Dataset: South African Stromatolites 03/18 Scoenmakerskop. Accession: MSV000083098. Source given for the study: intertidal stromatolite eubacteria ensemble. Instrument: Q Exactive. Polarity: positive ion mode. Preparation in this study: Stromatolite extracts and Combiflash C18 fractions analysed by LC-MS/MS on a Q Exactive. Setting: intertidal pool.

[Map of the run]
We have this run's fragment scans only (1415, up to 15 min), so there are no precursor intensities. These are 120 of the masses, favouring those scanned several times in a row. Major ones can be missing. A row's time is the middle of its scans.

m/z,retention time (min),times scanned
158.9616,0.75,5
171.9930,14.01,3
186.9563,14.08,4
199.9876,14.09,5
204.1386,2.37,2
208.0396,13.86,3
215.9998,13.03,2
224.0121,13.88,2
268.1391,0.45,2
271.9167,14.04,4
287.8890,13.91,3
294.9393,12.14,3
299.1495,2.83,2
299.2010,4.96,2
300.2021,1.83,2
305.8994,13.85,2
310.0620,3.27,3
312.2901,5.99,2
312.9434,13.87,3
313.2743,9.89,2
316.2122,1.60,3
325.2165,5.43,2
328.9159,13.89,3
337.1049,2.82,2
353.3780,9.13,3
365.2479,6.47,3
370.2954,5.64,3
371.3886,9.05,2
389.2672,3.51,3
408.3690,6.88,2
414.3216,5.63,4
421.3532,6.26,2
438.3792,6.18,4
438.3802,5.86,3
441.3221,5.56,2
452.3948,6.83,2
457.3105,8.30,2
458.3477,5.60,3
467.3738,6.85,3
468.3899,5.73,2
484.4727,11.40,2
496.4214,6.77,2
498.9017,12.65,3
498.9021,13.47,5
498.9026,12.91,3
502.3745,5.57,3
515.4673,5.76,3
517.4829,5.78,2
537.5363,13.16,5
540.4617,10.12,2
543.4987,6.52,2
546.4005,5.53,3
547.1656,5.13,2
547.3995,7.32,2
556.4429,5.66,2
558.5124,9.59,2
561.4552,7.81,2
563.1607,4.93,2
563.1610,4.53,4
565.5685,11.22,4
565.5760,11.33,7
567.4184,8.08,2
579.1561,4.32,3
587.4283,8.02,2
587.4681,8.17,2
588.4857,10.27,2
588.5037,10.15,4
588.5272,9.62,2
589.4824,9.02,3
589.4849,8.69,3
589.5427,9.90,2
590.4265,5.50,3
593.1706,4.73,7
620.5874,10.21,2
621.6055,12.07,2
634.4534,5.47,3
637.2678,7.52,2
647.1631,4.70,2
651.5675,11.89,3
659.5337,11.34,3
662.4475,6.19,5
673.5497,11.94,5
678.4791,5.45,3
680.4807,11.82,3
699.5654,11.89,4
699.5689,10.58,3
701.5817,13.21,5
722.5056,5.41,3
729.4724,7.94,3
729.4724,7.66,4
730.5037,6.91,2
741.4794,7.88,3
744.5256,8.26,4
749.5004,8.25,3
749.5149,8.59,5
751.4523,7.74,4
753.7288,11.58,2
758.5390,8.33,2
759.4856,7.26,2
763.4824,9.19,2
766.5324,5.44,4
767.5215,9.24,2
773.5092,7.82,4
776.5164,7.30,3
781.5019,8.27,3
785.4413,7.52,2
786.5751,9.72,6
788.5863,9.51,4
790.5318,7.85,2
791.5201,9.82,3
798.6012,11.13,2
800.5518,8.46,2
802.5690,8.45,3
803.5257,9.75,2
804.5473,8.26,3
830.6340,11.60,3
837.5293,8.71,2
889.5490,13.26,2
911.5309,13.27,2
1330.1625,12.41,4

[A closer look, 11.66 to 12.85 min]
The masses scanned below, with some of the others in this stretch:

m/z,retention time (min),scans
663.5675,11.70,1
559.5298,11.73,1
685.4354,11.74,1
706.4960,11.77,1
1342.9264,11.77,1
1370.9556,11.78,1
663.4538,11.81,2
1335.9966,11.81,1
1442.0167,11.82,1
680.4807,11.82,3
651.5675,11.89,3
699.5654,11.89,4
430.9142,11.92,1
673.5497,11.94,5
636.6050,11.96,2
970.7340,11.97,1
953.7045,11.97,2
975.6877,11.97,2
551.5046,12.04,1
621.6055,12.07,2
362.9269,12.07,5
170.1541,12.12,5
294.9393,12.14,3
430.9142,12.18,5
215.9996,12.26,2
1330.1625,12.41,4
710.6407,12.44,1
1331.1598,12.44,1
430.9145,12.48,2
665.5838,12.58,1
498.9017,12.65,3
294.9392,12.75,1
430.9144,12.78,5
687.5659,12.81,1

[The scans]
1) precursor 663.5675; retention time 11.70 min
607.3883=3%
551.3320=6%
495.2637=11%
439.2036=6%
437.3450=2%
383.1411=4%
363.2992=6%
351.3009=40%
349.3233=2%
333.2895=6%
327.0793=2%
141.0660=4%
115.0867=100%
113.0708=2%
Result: Likely formula C40H74N2O5 ([M+H]+, ion C40H75N2O5+). (p = 0.85). Likely class: Carboxylic acids and derivatives.
Possible structures for C40H74N2O5 [M+H]+ (probability): Cepaciamide A, CCCCCCCCCCCCCC(CC(=O)NC1CCCNC1=O)OC(=O)C(O)CCC1CC1CCCCCCCCCCCC (0.21); CCCCCCCCCCCCCC(CC(=O)NC1CCCNC1=O)OC(=O)C(O)CCCCCCCCC1CC1CCCCCC (0.06); something else (0.73)
Annotated peaks: 115.0867 C5H11N2O+; 333.2895 C21H37N2O+; 351.3009 C21H39N2O2+

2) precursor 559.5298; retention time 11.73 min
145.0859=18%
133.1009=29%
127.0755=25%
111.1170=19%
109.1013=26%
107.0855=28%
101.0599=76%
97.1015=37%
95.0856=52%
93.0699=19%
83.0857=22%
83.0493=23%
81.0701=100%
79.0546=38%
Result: Best ion formula, uncertain: C34H71O5+. Another ion of the same compound would help confirm this. (p = 0.69).
Annotated peaks: 79.0546 C6H7+; 81.0701 C6H9+; 83.0493 C5H7O+; 83.0857 C6H11+; 93.0699 C7H9+; 95.0856 C7H11+; 97.1015 C7H13+; 101.0599 C5H9O2+; 107.0855 C8H11+; 109.1013 C8H13+; 111.1170 C8H15+; 127.0755 C7H11O2+; 133.1009 C10H13+; 145.0859 C7H13O3+

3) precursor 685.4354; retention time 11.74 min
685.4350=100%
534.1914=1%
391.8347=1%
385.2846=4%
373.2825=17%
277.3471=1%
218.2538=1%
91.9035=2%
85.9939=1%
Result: The ion is C42H63NaO4P+. Another ion of the same compound would help confirm this.

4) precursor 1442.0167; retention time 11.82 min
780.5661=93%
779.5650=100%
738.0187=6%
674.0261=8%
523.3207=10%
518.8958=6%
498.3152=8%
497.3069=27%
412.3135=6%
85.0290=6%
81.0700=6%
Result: Small ions: 85.0290 C4H5O2+, 81.0700 C6H9+.

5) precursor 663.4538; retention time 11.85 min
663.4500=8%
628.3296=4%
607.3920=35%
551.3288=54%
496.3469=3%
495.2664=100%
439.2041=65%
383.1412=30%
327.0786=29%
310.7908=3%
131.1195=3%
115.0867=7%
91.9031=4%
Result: Putatively Tris(2,4-di-tert-butylphenyl)phosphate (C42H63O4P, [M+H]+): O=P(Oc1ccc(C(C)(C)C)cc1C(C)(C)C)(Oc1ccc(C(C)(C)C)cc1C(C)(C)C)Oc1ccc(C(C)(C)C)cc1C(C)(C)C. Compound class: Organic phosphoric acids and derivatives.
Annotated peaks: 383.1412 C22H24O4P+; 439.2041 C26H32O4P+; 495.2664 C30H40O4P+; 551.3288 C34H48O4P+; 607.3920 C38H56O4P+; 663.4500 C42H64O4P+ precursor

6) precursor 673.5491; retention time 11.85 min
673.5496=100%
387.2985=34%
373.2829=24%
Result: Tentatively CCCCCC=CCCCCCCCC(=O)OC(CCCCCCCCCC)CCCCCCCC(=O)NC(CCCN)C(=O)O or a related isomer (C39H74N2O5, [M+Na]+). Another ion of the same compound would help confirm this. (p = 0.51).
Annotated peaks: 373.2829 C21H38N2NaO2+; 387.2985 C22H40N2NaO2+; 673.5496 C39H74N2NaO5+ precursor

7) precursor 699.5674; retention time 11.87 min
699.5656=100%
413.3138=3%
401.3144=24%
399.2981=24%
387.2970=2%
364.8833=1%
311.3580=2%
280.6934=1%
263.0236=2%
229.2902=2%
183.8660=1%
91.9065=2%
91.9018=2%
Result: Ranked ion formulas (unconfirmed): C43H75N2O5+, score 0.11.

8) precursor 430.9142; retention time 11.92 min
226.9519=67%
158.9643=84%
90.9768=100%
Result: Likely salt cluster ion. (p = 0.84)

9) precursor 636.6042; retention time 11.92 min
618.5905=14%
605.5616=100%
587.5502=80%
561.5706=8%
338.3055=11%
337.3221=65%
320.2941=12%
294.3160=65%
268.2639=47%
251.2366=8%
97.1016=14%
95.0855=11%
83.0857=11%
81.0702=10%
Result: C39H78N3O3+ fits the precursor's mass; [M+H]+ of C39H77N3O3. Structure not assigned.
Annotated peaks: 81.0702 C6H9+; 83.0857 C6H11+; 95.0855 C7H11+; 97.1016 C7H13+; 251.2366 C17H31O+; 268.2639 C17H34NO+; 294.3160 C20H40N+; 320.2941 C21H38NO+; 337.3221 C21H41N2O+; 338.3055 C21H40NO2+; 561.5706 C37H73N2O+; 587.5502 C38H71N2O2+; 605.5616 C38H73N2O3+

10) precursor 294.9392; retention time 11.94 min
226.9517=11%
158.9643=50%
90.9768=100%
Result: Likely salt cluster ion. (p = 0.80)

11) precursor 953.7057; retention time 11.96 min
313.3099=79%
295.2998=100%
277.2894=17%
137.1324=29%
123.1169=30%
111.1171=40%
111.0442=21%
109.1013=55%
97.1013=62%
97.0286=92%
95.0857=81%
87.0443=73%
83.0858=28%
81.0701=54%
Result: Small ions: 137.1324 C10H17+, 123.1169 C9H15+, 111.1171 C8H15+, 111.0442 C6H7O2+, 109.1013 C8H13+, 97.1013 C7H13+, 97.0286 C5H5O2+, 95.0857 C7H11+, 87.0443 C4H7O2+, 83.0858 C6H11+, 81.0701 C6H9+.

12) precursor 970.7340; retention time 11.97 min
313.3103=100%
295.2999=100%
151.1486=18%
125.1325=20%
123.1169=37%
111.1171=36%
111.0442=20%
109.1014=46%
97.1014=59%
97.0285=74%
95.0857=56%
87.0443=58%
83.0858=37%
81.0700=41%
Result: Small ions: 151.1486 C11H19+, 125.1325 C9H17+, 123.1169 C9H15+, 111.1171 C8H15+, 111.0442 C6H7O2+, 109.1014 C8H13+, 97.1014 C7H13+, 97.0285 C5H5O2+, 95.0857 C7H11+, 87.0443 C4H7O2+, 83.0858 C6H11+, 81.0700 C6H9+.

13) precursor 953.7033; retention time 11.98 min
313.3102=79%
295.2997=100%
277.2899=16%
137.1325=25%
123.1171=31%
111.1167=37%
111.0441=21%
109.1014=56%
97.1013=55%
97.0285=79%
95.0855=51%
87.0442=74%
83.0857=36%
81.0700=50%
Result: Small ions: 137.1325 C10H17+, 123.1171 C9H15+, 111.1167 C8H15+, 111.0441 C6H7O2+, 109.1014 C8H13+, 97.1013 C7H13+, 97.0285 C5H5O2+, 95.0855 C7H11+, 87.0442 C4H7O2+, 83.0857 C6H11+, 81.0700 C6H9+.

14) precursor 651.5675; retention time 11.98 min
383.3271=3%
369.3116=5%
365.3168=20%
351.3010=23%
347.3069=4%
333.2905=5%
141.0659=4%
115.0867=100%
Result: Elutes with scan 6, and the two masses fit one molecule, C39H74N2O5, as [M+Na]+ there and [M+H]+ here. The ion is then C39H75N2O5+.
Annotated peaks: 115.0867 C5H11N2O+; 141.0659 C6H9N2O2+; 333.2905 C21H37N2O+; 351.3010 C21H39N2O2+; 365.3168 C22H41N2O2+; 369.3116 C21H41N2O3+

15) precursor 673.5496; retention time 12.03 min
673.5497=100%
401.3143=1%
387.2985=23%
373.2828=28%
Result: Tentatively CCCCCC=CCCCCCCCC(=O)OC(CCCCCCCCCC)CCCCCCCC(=O)NC(CCCN)C(=O)O or a related isomer (C39H74N2O5, [M+Na]+). (p = 0.51). Likely class: Carboxylic acids and derivatives. Another ion of the same compound would help confirm this.
Annotated peaks: 373.2828 C21H38N2NaO2+; 387.2985 C22H40N2NaO2+; 673.5497 C39H74N2NaO5+ precursor

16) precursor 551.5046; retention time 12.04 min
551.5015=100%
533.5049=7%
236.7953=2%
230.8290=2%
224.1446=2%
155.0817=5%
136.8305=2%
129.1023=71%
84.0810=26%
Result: Small ions: 155.0817 C7H11N2O2+, 129.1023 C6H13N2O+, 84.0810 C5H10N+.

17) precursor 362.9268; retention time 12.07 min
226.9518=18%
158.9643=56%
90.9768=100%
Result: Likely salt cluster ion. (p = 0.80)

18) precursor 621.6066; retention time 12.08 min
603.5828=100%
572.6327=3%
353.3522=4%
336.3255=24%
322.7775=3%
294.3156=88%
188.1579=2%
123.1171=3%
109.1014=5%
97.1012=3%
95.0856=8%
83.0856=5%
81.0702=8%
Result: Small ions: 109.1014 C8H13+, 95.0856 C7H11+, 83.0856 C6H11+, 81.0702 C6H9+.

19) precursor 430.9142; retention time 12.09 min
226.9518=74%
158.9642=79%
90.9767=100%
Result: Likely salt cluster ion. (p = 0.84)

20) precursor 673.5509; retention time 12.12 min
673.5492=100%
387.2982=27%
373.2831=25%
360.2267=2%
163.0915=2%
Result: Tentatively CCCCCC=CCCCCCCCC(=O)OC(CCCCCCCCCC)CCCCCCCC(=O)NC(CCCN)C(=O)O or a related isomer (C39H74N2O5, [M+Na]+). (p = 0.50). Likely class: Carboxylic acids and derivatives. Another ion of the same compound would help confirm this.
Annotated peaks: 373.2831 C21H38N2NaO2+; 387.2982 C22H40N2NaO2+; 673.5492 C39H74N2NaO5+ precursor

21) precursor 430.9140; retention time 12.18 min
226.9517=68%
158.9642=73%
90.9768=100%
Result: Likely salt cluster ion. (p = 0.84)

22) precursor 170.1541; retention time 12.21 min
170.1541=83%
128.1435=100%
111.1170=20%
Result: Likely formula C10H19NO ([M+H]+, ion C10H20NO+). (p = 0.92).
Annotated peaks: 111.1170 C8H15+; 128.1435 C8H18N+; 170.1541 C10H20NO+ precursor

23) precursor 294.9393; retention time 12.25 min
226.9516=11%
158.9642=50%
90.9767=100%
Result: Likely salt cluster ion. (p = 0.80)

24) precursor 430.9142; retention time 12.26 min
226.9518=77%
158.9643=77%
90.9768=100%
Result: Likely salt cluster ion. (p = 0.84)

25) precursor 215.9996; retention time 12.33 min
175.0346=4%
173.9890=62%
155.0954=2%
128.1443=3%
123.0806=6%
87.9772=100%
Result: Neutral losses: C2H2O to 173.9890.

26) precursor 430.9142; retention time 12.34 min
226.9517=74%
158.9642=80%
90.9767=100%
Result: Likely salt cluster ion. (p = 0.84)

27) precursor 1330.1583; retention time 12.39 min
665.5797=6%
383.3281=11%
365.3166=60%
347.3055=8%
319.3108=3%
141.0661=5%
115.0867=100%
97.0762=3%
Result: Tentatively CCCCCC=CCCCCCCCC(=O)OC(CCCCCCCCCCC)CCCCCCCC(=O)NC(CCCN)C(=O)O or a related isomer (C40H76N2O5, [2M+H]+). (p = 0.52). Likely class: Carboxylic acids and derivatives. Another ion of the same compound would help confirm this.
Annotated peaks: 115.0867 C5H11N2O+; 141.0661 C6H9N2O2+; 347.3055 C22H39N2O+; 365.3166 C22H41N2O2+; 383.3281 C22H43N2O3+

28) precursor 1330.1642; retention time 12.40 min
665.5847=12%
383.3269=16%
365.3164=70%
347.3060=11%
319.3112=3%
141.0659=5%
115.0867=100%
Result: Tentatively CCCCCC=CCCCCCCCC(=O)OC(CCCCCCCCCCC)CCCCCCCC(=O)NC(CCCN)C(=O)O or a related isomer (C40H76N2O5, [2M+H]+). (p = 0.51). Likely class: Carboxylic acids and derivatives. Another ion of the same compound would help confirm this.
Annotated peaks: 115.0867 C5H11N2O+; 141.0659 C6H9N2O2+; 347.3060 C22H39N2O+; 365.3164 C22H41N2O2+; 383.3269 C22H43N2O3+

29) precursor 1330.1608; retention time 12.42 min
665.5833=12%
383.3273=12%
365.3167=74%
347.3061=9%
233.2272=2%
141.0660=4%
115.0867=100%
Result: Tentatively CCCCCC=CCCCCCCCC(=O)OC(CCCCCCCCCCC)CCCCCCCC(=O)NC(CCCN)C(=O)O or a related isomer (C40H76N2O5, [2M+H]+). Another ion of the same compound would help confirm this. (p = 0.52).
Annotated peaks: 115.0867 C5H11N2O+; 347.3061 C22H39N2O+; 365.3167 C22H41N2O2+; 383.3273 C22H43N2O3+

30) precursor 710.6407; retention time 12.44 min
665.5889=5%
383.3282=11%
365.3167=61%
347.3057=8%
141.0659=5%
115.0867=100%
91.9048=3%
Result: Best ion formula, uncertain: C42H84N3O5+. Another ion of the same compound would help confirm this. (p = 0.74).
Annotated peaks: 115.0867 C5H11N2O+; 141.0659 C6H9N2O2+; 347.3057 C22H39N2O+; 365.3167 C22H41N2O2+; 383.3282 C22H43N2O3+

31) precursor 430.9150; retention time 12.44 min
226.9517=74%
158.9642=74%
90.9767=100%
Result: Likely salt cluster ion. (p = 0.84)

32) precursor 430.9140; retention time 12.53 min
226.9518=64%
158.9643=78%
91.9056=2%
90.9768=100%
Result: Likely salt cluster ion. (p = 0.84)

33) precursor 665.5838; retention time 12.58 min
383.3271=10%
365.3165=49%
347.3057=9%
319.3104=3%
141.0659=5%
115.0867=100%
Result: Likely formula C40H76N2O5 ([M+H]+, ion C40H77N2O5+). (p = 0.98). Likely class: Carboxylic acids and derivatives.
Possible structures for C40H76N2O5 [M+H]+ (probability): CCCCCCCCC=CCCCCCCCC(=O)OC(CCCCCCCCCCCCCC)CC(=O)NC(CCCN)C(=O)O (in silico) (0.18); CCCCCCCCC=CCCCCCCCC(=O)OC(CCCCCCCC)CCCCCCCC(=O)NC(CCCN)C(=O)O (0.09); something else (0.73)
Annotated peaks: 115.0867 C5H11N2O+; 141.0659 C6H9N2O2+; 347.3057 C22H39N2O+; 365.3165 C22H41N2O2+; 383.3271 C22H43N2O3+

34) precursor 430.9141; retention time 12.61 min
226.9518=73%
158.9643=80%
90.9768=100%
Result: Likely salt cluster ion. (p = 0.84)

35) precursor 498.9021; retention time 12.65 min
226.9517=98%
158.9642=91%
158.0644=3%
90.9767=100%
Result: Likely salt cluster ion. (p = 0.96)

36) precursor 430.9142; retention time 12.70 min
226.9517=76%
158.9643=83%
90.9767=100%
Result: Likely salt cluster ion. (p = 0.84)

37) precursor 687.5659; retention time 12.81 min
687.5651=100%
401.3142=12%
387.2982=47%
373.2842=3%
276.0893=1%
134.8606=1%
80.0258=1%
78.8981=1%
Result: Tentatively CCCCCC=CCCCCCCCC(=O)OC(CCCCCCCCCCC)CCCCCCCC(=O)NC(CCCN)C(=O)O or a related isomer (C40H76N2O5, [M+Na]+). (p = 0.51). Likely class: Carboxylic acids and derivatives. Another ion of the same compound would help confirm this.
Annotated peaks: 387.2982 C22H40N2NaO2+; 401.3142 C23H42N2NaO2+; 687.5651 C40H76N2NaO5+ precursor

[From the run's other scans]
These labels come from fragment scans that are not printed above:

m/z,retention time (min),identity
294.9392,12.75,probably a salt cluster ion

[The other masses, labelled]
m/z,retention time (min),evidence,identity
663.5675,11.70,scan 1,probably C40H74N2O5 [M+H]+
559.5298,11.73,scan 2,tentatively C34H71O5+
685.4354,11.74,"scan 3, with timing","probably [M+Na]+ of the molecule that gives 663.4538 (putatively Tris(2,4-di-tert-butylphenyl)phosphate), usually a lab contaminant"
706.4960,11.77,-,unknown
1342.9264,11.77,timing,"probably [2M+NH4]+ of the molecule that gives 663.4538 (putatively Tris(2,4-di-tert-butylphenyl)phosphate), usually a lab contaminant"
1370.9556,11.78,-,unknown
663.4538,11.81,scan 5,"putatively Tris(2,4-di-tert-butylphenyl)phosphate, C42H63O4P [M+H]+, usually a lab contaminant"
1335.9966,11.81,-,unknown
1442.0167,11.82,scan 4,unknown
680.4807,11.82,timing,"probably [M+NH4]+ of the molecule that gives 663.4538 (putatively Tris(2,4-di-tert-butylphenyl)phosphate), usually a lab contaminant"
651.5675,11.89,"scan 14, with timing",probably [M+H]+ of the molecule that gives 673.5497 (C39H74N2O5)
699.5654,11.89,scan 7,unknown
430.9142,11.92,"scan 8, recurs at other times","probably a salt cluster ion (perhaps background, or a peak's tail)"
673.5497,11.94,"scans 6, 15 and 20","tentatively CCCCCC=CCCCCCCCC(=O)OC(CCCCCCCCCC)CCCCCCCC(=O)NC(CCCN)C(=O)O or an isomer, C39H74N2O5 [M+Na]+"
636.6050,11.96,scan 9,probably C39H77N3O3 [M+H]+
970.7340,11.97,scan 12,unknown
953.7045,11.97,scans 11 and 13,unknown
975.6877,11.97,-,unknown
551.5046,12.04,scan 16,unknown
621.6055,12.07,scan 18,unknown
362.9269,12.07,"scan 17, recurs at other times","probably a salt cluster ion (perhaps background, or a peak's tail)"
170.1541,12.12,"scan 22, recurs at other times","probably C10H19NO [M+H]+ (perhaps background, or a peak's tail)"
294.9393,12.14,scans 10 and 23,probably a salt cluster ion
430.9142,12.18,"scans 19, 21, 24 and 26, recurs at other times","probably a salt cluster ion (perhaps background, or a peak's tail)"
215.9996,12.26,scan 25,unknown
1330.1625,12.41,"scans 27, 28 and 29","tentatively CCCCCC=CCCCCCCCC(=O)OC(CCCCCCCCCCC)CCCCCCCC(=O)NC(CCCN)C(=O)O or an isomer, C40H76N2O5 [2M+H]+"
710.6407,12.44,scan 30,tentatively C42H84N3O5+
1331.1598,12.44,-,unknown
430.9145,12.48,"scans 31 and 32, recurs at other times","probably a salt cluster ion (perhaps background, or a peak's tail)"
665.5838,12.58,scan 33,probably C40H76N2O5 [M+H]+
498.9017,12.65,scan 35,probably a salt cluster ion
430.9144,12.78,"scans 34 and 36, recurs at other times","probably a salt cluster ion (perhaps background, or a peak's tail)"
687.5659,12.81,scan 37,"tentatively CCCCCC=CCCCCCCCC(=O)OC(CCCCCCCCCCC)CCCCCCCC(=O)NC(CCCN)C(=O)O or an isomer, C40H76N2O5 [M+Na]+"

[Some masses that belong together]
- At 11.81 min, 4 masses probably come from one molecule, putatively Tris(2,4-di-tert-butylphenyl)phosphate (C42H63O4P), usually a lab contaminant: 663.4538 [M+H]+, 685.4354 [M+Na]+, 680.4807 [M+NH4]+ and 1342.9264 [2M+NH4]+.
- At 11.94 min, 2 masses probably come from one molecule, tentatively CCCCCC=CCCCCCCCC(=O)OC(CCCCCCCCCC)CCCCCCCC(=O)NC(CCCN)C(=O)O or an isomer (C39H74N2O5): 673.5497 [M+Na]+ and 651.5675 [M+H]+.